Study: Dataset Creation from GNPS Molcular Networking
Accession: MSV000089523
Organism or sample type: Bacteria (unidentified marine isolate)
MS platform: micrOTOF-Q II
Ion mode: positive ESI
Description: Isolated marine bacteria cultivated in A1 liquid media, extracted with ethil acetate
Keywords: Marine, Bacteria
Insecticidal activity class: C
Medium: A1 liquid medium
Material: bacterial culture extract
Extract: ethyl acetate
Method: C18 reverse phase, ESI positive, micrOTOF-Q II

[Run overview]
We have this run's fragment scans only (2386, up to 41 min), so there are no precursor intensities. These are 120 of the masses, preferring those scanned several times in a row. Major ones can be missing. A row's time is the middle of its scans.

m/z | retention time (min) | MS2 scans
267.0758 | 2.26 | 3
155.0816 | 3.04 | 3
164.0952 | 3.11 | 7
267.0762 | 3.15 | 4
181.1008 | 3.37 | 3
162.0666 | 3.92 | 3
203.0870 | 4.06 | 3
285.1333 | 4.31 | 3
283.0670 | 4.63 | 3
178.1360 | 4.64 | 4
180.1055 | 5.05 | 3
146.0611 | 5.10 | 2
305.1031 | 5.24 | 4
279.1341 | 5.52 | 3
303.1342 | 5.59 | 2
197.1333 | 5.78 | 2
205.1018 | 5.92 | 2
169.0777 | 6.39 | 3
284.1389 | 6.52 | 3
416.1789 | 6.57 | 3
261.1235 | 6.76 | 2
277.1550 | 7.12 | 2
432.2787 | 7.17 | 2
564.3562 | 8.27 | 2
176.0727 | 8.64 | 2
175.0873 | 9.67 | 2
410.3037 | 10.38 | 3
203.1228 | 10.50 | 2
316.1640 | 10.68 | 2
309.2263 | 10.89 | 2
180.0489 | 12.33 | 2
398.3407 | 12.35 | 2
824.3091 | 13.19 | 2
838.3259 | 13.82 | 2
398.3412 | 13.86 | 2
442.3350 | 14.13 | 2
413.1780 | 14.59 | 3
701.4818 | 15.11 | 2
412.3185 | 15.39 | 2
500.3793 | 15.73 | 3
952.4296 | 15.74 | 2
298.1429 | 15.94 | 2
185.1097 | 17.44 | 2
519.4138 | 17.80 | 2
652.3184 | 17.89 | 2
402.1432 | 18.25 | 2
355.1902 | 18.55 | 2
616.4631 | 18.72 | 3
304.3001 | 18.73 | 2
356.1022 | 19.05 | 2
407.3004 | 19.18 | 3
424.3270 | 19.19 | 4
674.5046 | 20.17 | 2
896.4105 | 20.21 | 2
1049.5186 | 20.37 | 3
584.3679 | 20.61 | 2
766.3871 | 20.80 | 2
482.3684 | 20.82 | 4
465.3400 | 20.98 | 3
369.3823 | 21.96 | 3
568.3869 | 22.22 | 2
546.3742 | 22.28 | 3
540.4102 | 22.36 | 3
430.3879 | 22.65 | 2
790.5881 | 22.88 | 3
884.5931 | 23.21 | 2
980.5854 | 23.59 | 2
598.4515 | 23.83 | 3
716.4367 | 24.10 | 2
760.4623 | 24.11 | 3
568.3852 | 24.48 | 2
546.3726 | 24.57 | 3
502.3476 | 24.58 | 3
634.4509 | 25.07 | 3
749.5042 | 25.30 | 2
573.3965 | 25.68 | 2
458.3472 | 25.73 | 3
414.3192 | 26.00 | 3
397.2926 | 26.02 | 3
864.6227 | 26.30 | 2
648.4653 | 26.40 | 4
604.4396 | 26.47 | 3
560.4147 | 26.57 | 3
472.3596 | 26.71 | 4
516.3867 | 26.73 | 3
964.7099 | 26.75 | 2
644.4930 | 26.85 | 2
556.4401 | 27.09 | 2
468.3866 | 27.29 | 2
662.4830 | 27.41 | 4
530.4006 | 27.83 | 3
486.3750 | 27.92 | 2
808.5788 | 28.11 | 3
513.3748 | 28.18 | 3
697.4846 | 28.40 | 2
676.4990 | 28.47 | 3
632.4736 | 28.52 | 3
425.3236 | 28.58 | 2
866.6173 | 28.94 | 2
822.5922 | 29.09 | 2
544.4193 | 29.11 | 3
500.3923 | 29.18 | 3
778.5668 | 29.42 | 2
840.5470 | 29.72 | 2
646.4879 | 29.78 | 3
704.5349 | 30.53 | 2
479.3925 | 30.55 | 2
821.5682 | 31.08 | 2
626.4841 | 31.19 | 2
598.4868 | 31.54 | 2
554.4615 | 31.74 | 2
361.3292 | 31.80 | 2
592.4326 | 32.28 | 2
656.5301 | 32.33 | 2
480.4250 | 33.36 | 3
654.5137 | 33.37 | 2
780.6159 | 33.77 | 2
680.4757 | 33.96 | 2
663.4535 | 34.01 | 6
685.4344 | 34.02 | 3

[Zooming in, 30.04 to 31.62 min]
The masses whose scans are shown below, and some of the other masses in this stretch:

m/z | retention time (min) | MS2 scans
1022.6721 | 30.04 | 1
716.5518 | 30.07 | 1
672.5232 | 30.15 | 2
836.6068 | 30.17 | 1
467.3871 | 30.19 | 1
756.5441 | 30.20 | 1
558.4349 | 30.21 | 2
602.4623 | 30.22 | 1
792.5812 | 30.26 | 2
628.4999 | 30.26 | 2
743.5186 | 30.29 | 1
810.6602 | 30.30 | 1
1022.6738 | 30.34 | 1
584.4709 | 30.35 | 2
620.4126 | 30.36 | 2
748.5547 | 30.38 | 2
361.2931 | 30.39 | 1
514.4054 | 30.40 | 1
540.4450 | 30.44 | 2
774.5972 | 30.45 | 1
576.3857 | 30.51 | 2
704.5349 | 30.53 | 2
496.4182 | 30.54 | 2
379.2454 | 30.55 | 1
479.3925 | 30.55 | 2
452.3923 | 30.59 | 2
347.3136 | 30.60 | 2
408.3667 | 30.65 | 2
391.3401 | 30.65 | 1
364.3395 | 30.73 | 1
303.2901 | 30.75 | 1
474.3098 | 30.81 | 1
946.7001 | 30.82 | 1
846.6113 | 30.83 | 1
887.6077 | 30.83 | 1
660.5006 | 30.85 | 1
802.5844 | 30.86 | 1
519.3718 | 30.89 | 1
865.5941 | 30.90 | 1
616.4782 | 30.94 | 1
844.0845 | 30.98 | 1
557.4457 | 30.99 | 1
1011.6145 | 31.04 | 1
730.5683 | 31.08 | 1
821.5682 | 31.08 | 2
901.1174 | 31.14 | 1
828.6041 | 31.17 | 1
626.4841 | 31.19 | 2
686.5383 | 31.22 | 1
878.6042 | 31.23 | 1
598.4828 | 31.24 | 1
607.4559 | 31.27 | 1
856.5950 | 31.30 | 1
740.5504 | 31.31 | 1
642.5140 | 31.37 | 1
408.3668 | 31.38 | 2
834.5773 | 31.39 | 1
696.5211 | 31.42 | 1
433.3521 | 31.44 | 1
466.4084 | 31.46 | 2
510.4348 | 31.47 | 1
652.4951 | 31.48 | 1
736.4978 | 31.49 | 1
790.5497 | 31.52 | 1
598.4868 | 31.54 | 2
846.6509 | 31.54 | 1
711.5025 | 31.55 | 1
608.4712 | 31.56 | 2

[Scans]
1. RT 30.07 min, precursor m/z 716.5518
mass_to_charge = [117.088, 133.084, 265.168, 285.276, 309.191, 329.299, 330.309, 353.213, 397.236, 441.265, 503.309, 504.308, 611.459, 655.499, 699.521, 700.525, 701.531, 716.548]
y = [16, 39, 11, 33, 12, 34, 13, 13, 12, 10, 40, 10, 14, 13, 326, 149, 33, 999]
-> The ion is C36H78NO12+. Estimated probability 0.98. Likely class: Organooxygen compounds.
Peaks: 133.084 C6H13O3+; 285.276 C18H37O2+; 503.309 C22H47O12+; 699.521 C36H75O12+; 716.548 C36H78NO12+ precursor

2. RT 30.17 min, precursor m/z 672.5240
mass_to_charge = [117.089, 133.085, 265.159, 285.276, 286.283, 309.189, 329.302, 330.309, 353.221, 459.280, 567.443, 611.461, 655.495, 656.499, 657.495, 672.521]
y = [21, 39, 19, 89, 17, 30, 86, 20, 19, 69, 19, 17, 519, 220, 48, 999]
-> The ion is C34H74NO11+. Estimated probability 0.97. Likely class: Organooxygen compounds.
Peaks: 133.085 C6H13O3+; 285.276 C18H37O2+; 309.189 C14H29O7+; 329.302 C20H41O3+; 459.280 C20H43O11+; 655.495 C34H71O11+; 672.521 C34H74NO11+ precursor

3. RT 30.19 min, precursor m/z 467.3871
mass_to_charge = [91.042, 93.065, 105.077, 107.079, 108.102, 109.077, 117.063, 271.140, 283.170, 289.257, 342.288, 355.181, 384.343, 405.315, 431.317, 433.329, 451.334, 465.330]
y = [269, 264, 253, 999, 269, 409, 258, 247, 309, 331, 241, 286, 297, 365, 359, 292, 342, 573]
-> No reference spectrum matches. No formula scored well. Low-mass fragments fit 109.077 C6H9N2+, 107.079 C3H11N2O2+.

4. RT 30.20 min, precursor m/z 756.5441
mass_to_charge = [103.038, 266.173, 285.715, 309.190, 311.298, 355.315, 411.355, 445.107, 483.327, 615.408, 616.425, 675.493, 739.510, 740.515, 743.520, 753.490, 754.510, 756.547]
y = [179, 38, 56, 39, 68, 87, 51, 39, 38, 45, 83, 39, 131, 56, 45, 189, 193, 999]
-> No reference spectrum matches. No formula scored well. Mass differences fit NH3 to 739.510. Low-mass fragments fit 103.038 C4H7O3+.

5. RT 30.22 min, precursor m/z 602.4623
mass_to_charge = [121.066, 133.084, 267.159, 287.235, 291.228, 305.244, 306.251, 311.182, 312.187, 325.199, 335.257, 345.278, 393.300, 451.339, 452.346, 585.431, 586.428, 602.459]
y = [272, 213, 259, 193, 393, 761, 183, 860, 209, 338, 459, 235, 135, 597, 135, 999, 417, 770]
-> Best ion formula, uncertain: C33H64NO8+. Estimated probability 0.65.
Peaks: 121.066 C8H9O+; 267.159 C15H23O4+; 287.235 C20H31O+; 291.228 C19H31O2+; 305.244 C20H33O2+; 311.182 C17H27O5+; 325.199 C18H29O5+; 585.431 C33H61O8+; 586.428 C32H60NO8+; 602.459 C33H64NO8+ precursor

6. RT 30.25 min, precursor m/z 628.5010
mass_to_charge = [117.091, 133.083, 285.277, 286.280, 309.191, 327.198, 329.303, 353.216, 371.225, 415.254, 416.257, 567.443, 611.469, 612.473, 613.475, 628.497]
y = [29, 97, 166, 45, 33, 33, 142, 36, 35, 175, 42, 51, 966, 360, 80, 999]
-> Tentatively CCCCCCCCCCCCCCOCCOCCOCCOCCOCCOCCOCCOCCOCCO or a related isomer (C32H66O10, [M+NH4]+). Estimated probability 0.53.
Peaks: 285.277 C18H37O2+; 329.303 C20H41O3+; 415.254 C18H39O10+; 567.443 C30H63O9+; 611.469 C32H67O10+; 628.497 C32H70NO10+ precursor

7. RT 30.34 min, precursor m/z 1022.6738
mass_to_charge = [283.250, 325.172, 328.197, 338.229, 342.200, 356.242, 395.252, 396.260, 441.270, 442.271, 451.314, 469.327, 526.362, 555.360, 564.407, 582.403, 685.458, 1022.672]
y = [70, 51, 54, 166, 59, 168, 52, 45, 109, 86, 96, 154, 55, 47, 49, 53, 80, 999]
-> Likely Surfactin B, CC(C)CCCCCCCCC1CC(=O)NC(CCC(=O)O)C(=O)NC(CC(C)C)C(=O)NC(CC(C)C)C(=O)NC(C(C)C)C(=O)NC(CC(=O)O)C(=O)NC(CC(C)C)C(=O)NC(CC(C)C)C(=O)O1 or a close isomer (C52H91N7O13, [M+H]+). Estimated probability 0.75. Likely class: Peptidomimetics.
Ranked candidates for C52H91N7O13 [M+H]+: Surfactin B, CC(C)CCCCCCCCC1CC(=O)NC(CCC(=O)O)C(=O)NC(CC(C)C)C(=O)NC(CC(C)C)C(=O)NC(C(C)C)C(=O)NC(CC(=O)O)C(=O)NC(CC(C)C)C(=O)NC(CC(C)C)C(=O)O1: 0.49; Surfactin, CCCCCCCCCCCC1CC(=O)NC(CCC(=O)O)C(=O)NC(CC(C)C)C(=O)NC(CC(C)C)C(=O)NC(C(C)C)C(=O)NC(CC(=O)O)C(=O)NC(CC(C)C)C(=O)NC(CC(C)C)C(=O)O1: 0.06; something else: 0.45
Peaks: 283.250 C15H31N4O+; 1022.672 C52H92N7O13+ precursor

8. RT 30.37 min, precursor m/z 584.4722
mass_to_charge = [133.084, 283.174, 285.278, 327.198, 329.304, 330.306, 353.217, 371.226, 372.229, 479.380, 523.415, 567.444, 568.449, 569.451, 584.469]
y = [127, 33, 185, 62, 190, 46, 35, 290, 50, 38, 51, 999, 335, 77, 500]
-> Tentatively CCCCCCCCCCCCCCOCCOCCOCCOCCOCCOCCOCCOCCO or a related isomer (C30H62O9, [M+NH4]+). Estimated probability 0.56. Likely class: Organooxygen compounds.
Peaks: 133.084 C6H13O3+; 285.278 C18H37O2+; 327.198 C14H31O8+; 371.226 C16H35O9+; 523.415 C28H59O8+; 567.444 C30H63O9+; 584.469 C30H66NO9+ precursor

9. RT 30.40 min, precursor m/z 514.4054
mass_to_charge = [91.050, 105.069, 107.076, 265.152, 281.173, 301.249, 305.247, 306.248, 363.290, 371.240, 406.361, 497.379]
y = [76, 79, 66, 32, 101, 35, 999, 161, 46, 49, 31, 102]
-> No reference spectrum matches. Tentative formulas, best first: C28H56N3O3S+ 0.13. Mass differences fit NH3 to 497.379.

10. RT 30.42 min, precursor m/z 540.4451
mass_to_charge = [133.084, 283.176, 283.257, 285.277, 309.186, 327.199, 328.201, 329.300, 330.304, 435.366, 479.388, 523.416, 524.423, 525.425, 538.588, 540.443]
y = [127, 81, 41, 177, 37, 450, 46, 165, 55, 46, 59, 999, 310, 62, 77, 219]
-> Tentatively CCCCCCCCCCCCCCOCCOCCOCCOCCOCCOCCOCCO or a related isomer (C28H58O8, [M+NH4]+). Estimated probability 0.65. Likely class: Organooxygen compounds.
Peaks: 283.176 C12H27O7+; 285.277 C18H37O2+; 327.199 C14H31O8+; 435.366 C24H51O6+; 479.388 C26H55O7+; 523.416 C28H59O8+; 540.443 C28H62NO8+ precursor

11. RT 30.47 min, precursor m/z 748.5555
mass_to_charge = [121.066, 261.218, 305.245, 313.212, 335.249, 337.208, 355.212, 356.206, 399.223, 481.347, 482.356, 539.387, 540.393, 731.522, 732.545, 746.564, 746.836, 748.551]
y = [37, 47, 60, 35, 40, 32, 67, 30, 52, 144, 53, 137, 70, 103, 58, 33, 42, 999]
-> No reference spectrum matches. Tentative formulas, best first: C40H79NO9P+ 0.09. Mass differences fit NH3 to 731.522.

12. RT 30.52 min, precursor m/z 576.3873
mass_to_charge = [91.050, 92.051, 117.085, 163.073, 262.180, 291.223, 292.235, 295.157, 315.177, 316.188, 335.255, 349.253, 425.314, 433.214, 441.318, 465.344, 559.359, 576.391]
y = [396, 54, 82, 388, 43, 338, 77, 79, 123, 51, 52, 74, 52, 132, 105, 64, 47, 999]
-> Best ion formula, uncertain: C33H54NO7+. This scan alone may not settle the call. Estimated probability 0.88.
Peaks: 163.073 C10H11O2+; 262.180 C16H24NO2+; 315.177 C16H27O6+; 316.188 C19H26NO3+; 335.255 C21H35O3+; 349.253 C18H37O6+; 425.314 C32H41+; 559.359 C33H51O7+; 576.391 C33H54NO7+ precursor

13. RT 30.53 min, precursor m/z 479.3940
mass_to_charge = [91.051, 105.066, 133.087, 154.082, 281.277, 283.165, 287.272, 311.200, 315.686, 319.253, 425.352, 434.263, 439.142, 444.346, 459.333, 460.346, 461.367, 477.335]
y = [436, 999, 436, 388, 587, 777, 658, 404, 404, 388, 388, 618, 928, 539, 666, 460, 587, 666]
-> Best ion formula, uncertain: C26H55O7+. Another ion of the same compound would help confirm this. Much of the strong signal is not assigned to this ion.

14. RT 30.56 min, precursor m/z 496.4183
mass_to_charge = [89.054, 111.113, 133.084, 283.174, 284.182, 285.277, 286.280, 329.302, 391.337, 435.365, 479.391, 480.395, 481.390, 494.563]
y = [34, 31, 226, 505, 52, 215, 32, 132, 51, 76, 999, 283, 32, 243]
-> Tentatively 3,6,9,12,15,18-Hexaoxadotriacontan-1-ol, CCCCCCCCCCCCCCOCCOCCOCCOCCOCCOCCO or a related isomer (C26H54O7, [M+NH4]+). Estimated probability 0.50. Likely class: Organooxygen compounds.
Peaks: 283.174 C12H27O7+; 391.337 C22H47O5+; 435.365 C24H51O6+; 479.391 C26H55O7+

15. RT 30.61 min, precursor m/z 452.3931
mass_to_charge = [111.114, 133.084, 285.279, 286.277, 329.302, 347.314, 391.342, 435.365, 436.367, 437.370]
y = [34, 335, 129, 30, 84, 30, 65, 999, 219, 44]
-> Tentatively CCCCCCCCCCCCCCOCCOCCOCCOCCOCCO or a related isomer (C24H50O6, [M+NH4]+). Estimated probability 0.63.
Peaks: 391.342 C22H47O5+; 435.365 C24H51O6+

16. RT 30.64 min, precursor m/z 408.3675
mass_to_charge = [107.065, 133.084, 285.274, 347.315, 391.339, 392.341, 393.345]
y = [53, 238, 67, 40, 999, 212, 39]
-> Tentatively 2-[2-[2-(2-tetradecoxyethoxy)ethoxy]ethoxy]ethanol, CCCCCCCCCCCCCCOCCOCCOCCOCCO or a related isomer (C22H46O5, [M+NH4]+). Estimated probability 0.61. Likely class: Organooxygen compounds.
Peaks: 391.339 C22H47O5+

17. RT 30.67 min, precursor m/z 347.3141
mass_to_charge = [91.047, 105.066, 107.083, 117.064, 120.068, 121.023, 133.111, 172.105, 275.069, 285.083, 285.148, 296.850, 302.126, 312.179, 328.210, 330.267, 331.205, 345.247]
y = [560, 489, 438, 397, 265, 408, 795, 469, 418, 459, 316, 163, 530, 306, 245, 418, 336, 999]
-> Best ion formula, uncertain: C20H43O4+. This scan alone may not settle the call. Much of the strong signal is not assigned to this ion.

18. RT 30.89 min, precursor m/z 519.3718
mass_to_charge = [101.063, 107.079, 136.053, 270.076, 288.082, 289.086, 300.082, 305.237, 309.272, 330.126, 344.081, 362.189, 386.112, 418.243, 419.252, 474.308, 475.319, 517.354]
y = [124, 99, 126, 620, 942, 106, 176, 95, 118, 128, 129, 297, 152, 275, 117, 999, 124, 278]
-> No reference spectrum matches. No formula scored well. Mass differences fit C2H7N to 474.308. Low-mass fragments fit 107.079 C3H11N2O2+.

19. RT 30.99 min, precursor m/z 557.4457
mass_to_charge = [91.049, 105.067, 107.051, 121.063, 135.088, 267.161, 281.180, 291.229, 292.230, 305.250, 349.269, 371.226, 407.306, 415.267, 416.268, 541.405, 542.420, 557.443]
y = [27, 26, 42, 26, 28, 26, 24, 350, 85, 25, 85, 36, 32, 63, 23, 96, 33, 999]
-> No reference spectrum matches. Tentative formulas, best first: C30H61N4O3S+ 0.08.

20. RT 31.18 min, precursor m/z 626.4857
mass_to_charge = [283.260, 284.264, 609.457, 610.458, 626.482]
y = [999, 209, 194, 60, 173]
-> Likely CCCCCCCCCCCCCCCC(=O)OCCOCCOCCOCCOCCOCCOCCOCCO or a close isomer (C32H64O10, [M+NH4]+). Estimated probability 0.73.
Peaks: 283.260 C18H35O2+; 609.457 C32H65O10+; 626.482 C32H68NO10+ precursor

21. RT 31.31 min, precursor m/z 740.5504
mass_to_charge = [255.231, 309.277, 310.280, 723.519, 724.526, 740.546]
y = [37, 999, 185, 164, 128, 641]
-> C38H78NO12+; most likely C38H74O12 as [M+NH4]+. No structure assigned. Estimated probability 0.92. Likely class: Fatty Acyls.
Ranked candidates for C38H74O12 [M+NH4]+: CCCCCCCCC=CCCCCCCCC(=O)OCCOCCOCCOCCOCCOCCOCCOCCOCCOCCO (in silico): 0.19; something else: 0.81
Peaks: 309.277 C20H37O2+; 723.519 C38H75O12+; 740.546 C38H78NO12+ precursor

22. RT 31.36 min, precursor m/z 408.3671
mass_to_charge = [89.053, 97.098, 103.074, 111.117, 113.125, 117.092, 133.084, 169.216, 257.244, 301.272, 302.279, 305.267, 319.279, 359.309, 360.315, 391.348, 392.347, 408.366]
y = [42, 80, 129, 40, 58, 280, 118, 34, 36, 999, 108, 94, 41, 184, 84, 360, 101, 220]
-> C22H50NO5+; most likely C22H46O5 as [M+NH4]+. No structure assigned. Much of the strong signal is not assigned to this ion.

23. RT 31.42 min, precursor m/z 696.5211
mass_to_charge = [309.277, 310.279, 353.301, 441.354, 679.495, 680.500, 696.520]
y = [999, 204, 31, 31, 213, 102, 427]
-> Tentatively CCCCCCCCC=CCCCCCCCC(=O)OCCOCCOCCOCCOCCOCCOCCOCCOCCO or a related isomer (C36H70O11, [M+NH4]+). Estimated probability 0.57. Likely class: Fatty Acyls.
Peaks: 309.277 C20H37O2+; 679.495 C36H71O11+; 696.520 C36H74NO11+ precursor

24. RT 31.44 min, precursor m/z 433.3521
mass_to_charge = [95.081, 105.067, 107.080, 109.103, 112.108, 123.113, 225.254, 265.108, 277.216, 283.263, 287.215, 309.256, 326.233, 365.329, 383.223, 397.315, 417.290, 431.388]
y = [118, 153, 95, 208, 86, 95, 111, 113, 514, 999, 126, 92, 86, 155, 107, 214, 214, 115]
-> Best ion formula, uncertain: C24H49O6+.

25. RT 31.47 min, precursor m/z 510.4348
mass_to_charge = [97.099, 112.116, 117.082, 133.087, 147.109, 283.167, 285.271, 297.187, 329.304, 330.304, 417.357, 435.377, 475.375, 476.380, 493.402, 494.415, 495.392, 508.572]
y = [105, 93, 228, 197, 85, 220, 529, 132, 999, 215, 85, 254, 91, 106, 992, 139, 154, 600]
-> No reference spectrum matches. No formula scored well. Mass differences fit NH3 to 493.402. Low-mass fragments fit 97.099 C7H13+.

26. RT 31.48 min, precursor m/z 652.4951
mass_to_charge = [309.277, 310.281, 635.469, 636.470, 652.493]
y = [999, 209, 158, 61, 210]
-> Tentatively CCCCCCCCC=CCCCCCCCC(=O)OCCOCCOCCOCCOCCOCCOCCOCCO or a related isomer (C34H66O10, [M+NH4]+). Estimated probability 0.61. Likely class: Fatty Acyls.
Peaks: 309.277 C20H37O2+; 635.469 C34H67O10+; 652.493 C34H70NO10+ precursor

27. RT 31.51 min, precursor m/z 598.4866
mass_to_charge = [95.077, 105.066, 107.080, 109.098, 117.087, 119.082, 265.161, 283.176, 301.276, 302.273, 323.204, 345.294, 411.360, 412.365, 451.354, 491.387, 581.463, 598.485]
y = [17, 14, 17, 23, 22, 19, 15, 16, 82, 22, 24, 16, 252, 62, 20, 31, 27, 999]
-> Best ion formula, uncertain: C31H68NO9+.

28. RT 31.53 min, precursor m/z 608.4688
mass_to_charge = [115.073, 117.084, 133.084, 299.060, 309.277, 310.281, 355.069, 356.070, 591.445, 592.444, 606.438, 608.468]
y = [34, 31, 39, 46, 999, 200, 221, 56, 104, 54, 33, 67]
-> C32H66NO9+; most likely C32H62O9 as [M+NH4]+. No structure assigned. This scan alone may not settle the call. Estimated probability 0.83.
Ranked candidates for C32H62O9 [M+NH4]+: CCCCCCCCC=CCCCCCCCC(=O)OCCOCCOCCOCCOCCOCCOCCO (in silico): 0.14; something else: 0.86
Peaks: 309.277 C20H37O2+; 591.445 C32H63O9+; 592.444 C31H62NO9+; 608.468 C32H66NO9+ precursor

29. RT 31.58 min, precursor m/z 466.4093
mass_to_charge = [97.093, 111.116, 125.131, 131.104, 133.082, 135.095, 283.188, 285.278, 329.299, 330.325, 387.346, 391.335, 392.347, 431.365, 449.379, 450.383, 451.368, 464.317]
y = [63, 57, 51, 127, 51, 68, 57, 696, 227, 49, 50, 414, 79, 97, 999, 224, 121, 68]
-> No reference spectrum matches. No formula scored well. Mass differences fit NH3 to 449.379. Low-mass fragments fit 125.131 C9H17+, 111.116 C8H15+.

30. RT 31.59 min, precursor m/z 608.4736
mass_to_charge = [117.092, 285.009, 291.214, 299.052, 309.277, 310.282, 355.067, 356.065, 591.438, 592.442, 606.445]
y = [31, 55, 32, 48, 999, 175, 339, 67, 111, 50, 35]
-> C32H66NO9+; most likely C32H62O9 as [M+NH4]+. No structure assigned. This scan alone may not settle the call. Estimated probability 0.93.
Ranked candidates for C32H62O9 [M+NH4]+: CCCCCCCCC=CCCCCCCCC(=O)OCCOCCOCCOCCOCCOCCOCCO (in silico): 0.15; something else: 0.85
Peaks: 309.277 C20H37O2+; 591.438 C32H63O9+

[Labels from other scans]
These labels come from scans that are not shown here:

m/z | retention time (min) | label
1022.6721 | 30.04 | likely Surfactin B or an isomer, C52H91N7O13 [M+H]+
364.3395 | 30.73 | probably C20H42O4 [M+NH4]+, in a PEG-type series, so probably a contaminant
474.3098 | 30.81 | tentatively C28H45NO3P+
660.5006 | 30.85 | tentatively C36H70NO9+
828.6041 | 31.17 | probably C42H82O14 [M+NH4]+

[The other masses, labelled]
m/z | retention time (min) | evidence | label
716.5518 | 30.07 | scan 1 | C36H78NO12+, in a PEG-type series, so probably a contaminant
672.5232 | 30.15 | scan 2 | C34H74NO11+, in a PEG-type series, so probably a contaminant
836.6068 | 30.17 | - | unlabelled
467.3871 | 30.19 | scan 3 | unlabelled
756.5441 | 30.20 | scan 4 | unlabelled
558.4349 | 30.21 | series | probably a PEG-type polymer or detergent, in a series 44.026 Da apart in neutral mass
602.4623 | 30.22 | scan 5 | tentatively C33H64NO8+, in a PEG-type series, so probably a contaminant
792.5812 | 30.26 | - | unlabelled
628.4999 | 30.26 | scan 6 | tentatively CCCCCCCCCCCCCCOCCOCCOCCOCCOCCOCCOCCOCCOCCO or an isomer, C32H66O10 [M+NH4]+, usually a lab contaminant
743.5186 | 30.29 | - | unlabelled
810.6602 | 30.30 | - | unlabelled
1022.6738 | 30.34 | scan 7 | likely Surfactin B or an isomer, C52H91N7O13 [M+H]+
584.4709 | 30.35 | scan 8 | tentatively CCCCCCCCCCCCCCOCCOCCOCCOCCOCCOCCOCCOCCO or an isomer, C30H62O9 [M+NH4]+, usually a lab contaminant
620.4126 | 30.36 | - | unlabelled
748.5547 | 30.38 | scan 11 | unlabelled
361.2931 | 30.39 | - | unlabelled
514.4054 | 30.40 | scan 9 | unlabelled
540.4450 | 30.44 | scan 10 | tentatively CCCCCCCCCCCCCCOCCOCCOCCOCCOCCOCCOCCO or an isomer, C28H58O8 [M+NH4]+, usually a lab contaminant
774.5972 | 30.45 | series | probably a PEG-type polymer or detergent, in a series 44.026 Da apart in neutral mass
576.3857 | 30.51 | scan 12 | tentatively C33H54NO7+
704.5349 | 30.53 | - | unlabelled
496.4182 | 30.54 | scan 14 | tentatively 3,6,9,12,15,18-Hexaoxadotriacontan-1-ol or an isomer, C26H54O7 [M+NH4]+, usually a lab contaminant
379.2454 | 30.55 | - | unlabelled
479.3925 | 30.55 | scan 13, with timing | probably [M+H]+ of the molecule that gives 496.4182 (tentatively 3,6,9,12,15,18-Hexaoxadotriacontan-1-ol or an isomer), usually a lab contaminant
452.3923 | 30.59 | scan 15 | tentatively CCCCCCCCCCCCCCOCCOCCOCCOCCOCCO or an isomer, C24H50O6 [M+NH4]+, usually a lab contaminant
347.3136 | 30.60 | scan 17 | tentatively C20H43O4+ (the spectrum may be mixed)
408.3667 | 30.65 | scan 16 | tentatively 2-[2-[2-(2-tetradecoxyethoxy)ethoxy]ethoxy]ethanol or an isomer, C22H46O5 [M+NH4]+, usually a lab contaminant
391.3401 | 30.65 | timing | probably [M+H]+ of the molecule that gives 408.3667 (C22H46O5), usually a lab contaminant
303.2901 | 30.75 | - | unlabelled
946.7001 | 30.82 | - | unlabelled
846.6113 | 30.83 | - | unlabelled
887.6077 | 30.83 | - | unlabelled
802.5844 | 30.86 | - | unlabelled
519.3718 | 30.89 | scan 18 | unlabelled
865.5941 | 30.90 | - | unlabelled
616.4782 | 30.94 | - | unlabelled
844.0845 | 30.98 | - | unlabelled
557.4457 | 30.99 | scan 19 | unlabelled
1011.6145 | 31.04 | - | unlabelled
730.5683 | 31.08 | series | probably a PEG-type polymer or detergent, in a series 44.026 Da apart in neutral mass
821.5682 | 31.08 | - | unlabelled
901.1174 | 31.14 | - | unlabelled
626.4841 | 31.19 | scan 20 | likely CCCCCCCCCCCCCCCC(=O)OCCOCCOCCOCCOCCOCCOCCOCCO or an isomer, C32H64O10 [M+NH4]+, usually a lab contaminant
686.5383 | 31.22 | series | probably a PEG-type polymer or detergent, in a series 44.026 Da apart in neutral mass
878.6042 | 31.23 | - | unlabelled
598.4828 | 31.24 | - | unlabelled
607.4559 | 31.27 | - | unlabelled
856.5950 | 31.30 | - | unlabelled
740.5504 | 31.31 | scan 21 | probably C38H74O12 [M+NH4]+
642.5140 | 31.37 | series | probably a PEG-type polymer or detergent, in a series 44.026 Da apart in neutral mass
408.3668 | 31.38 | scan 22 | probably C22H46O5 [M+NH4]+ (the spectrum may be mixed), in a PEG-type series, so probably a contaminant
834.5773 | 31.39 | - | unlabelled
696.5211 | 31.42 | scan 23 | tentatively CCCCCCCCC=CCCCCCCCC(=O)OCCOCCOCCOCCOCCOCCOCCOCCOCCO or an isomer, C36H70O11 [M+NH4]+, usually a lab contaminant
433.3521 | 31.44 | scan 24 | tentatively C24H49O6+
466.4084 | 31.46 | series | probably a PEG-type polymer or detergent, in a series 44.026 Da apart in neutral mass
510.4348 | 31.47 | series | probably a PEG-type polymer or detergent, in a series 44.026 Da apart in neutral mass
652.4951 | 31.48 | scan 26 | tentatively CCCCCCCCC=CCCCCCCCC(=O)OCCOCCOCCOCCOCCOCCOCCOCCO or an isomer, C34H66O10 [M+NH4]+, usually a lab contaminant
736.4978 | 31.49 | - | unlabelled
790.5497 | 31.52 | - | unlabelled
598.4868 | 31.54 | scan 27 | tentatively C31H68NO9+, in a PEG-type series, so probably a contaminant
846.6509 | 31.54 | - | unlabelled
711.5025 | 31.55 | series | probably a PEG-type polymer or detergent, in a series 44.026 Da apart in neutral mass
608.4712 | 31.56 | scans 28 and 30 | probably C32H62O9 [M+NH4]+

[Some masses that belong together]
- At 30.54 min, 2 masses probably come from one molecule, tentatively 3,6,9,12,15,18-Hexaoxadotriacontan-1-ol or an isomer (C26H54O7), usually a lab contaminant: 496.4182 [M+NH4]+ and 479.3925 [M+H]+.
- At 30.65 min, 2 masses probably come from one molecule, tentatively 2-[2-[2-(2-tetradecoxyethoxy)ethoxy]ethoxy]ethanol or an isomer (C22H46O5), usually a lab contaminant: 408.3667 [M+NH4]+ and 391.3401 [M+H]+.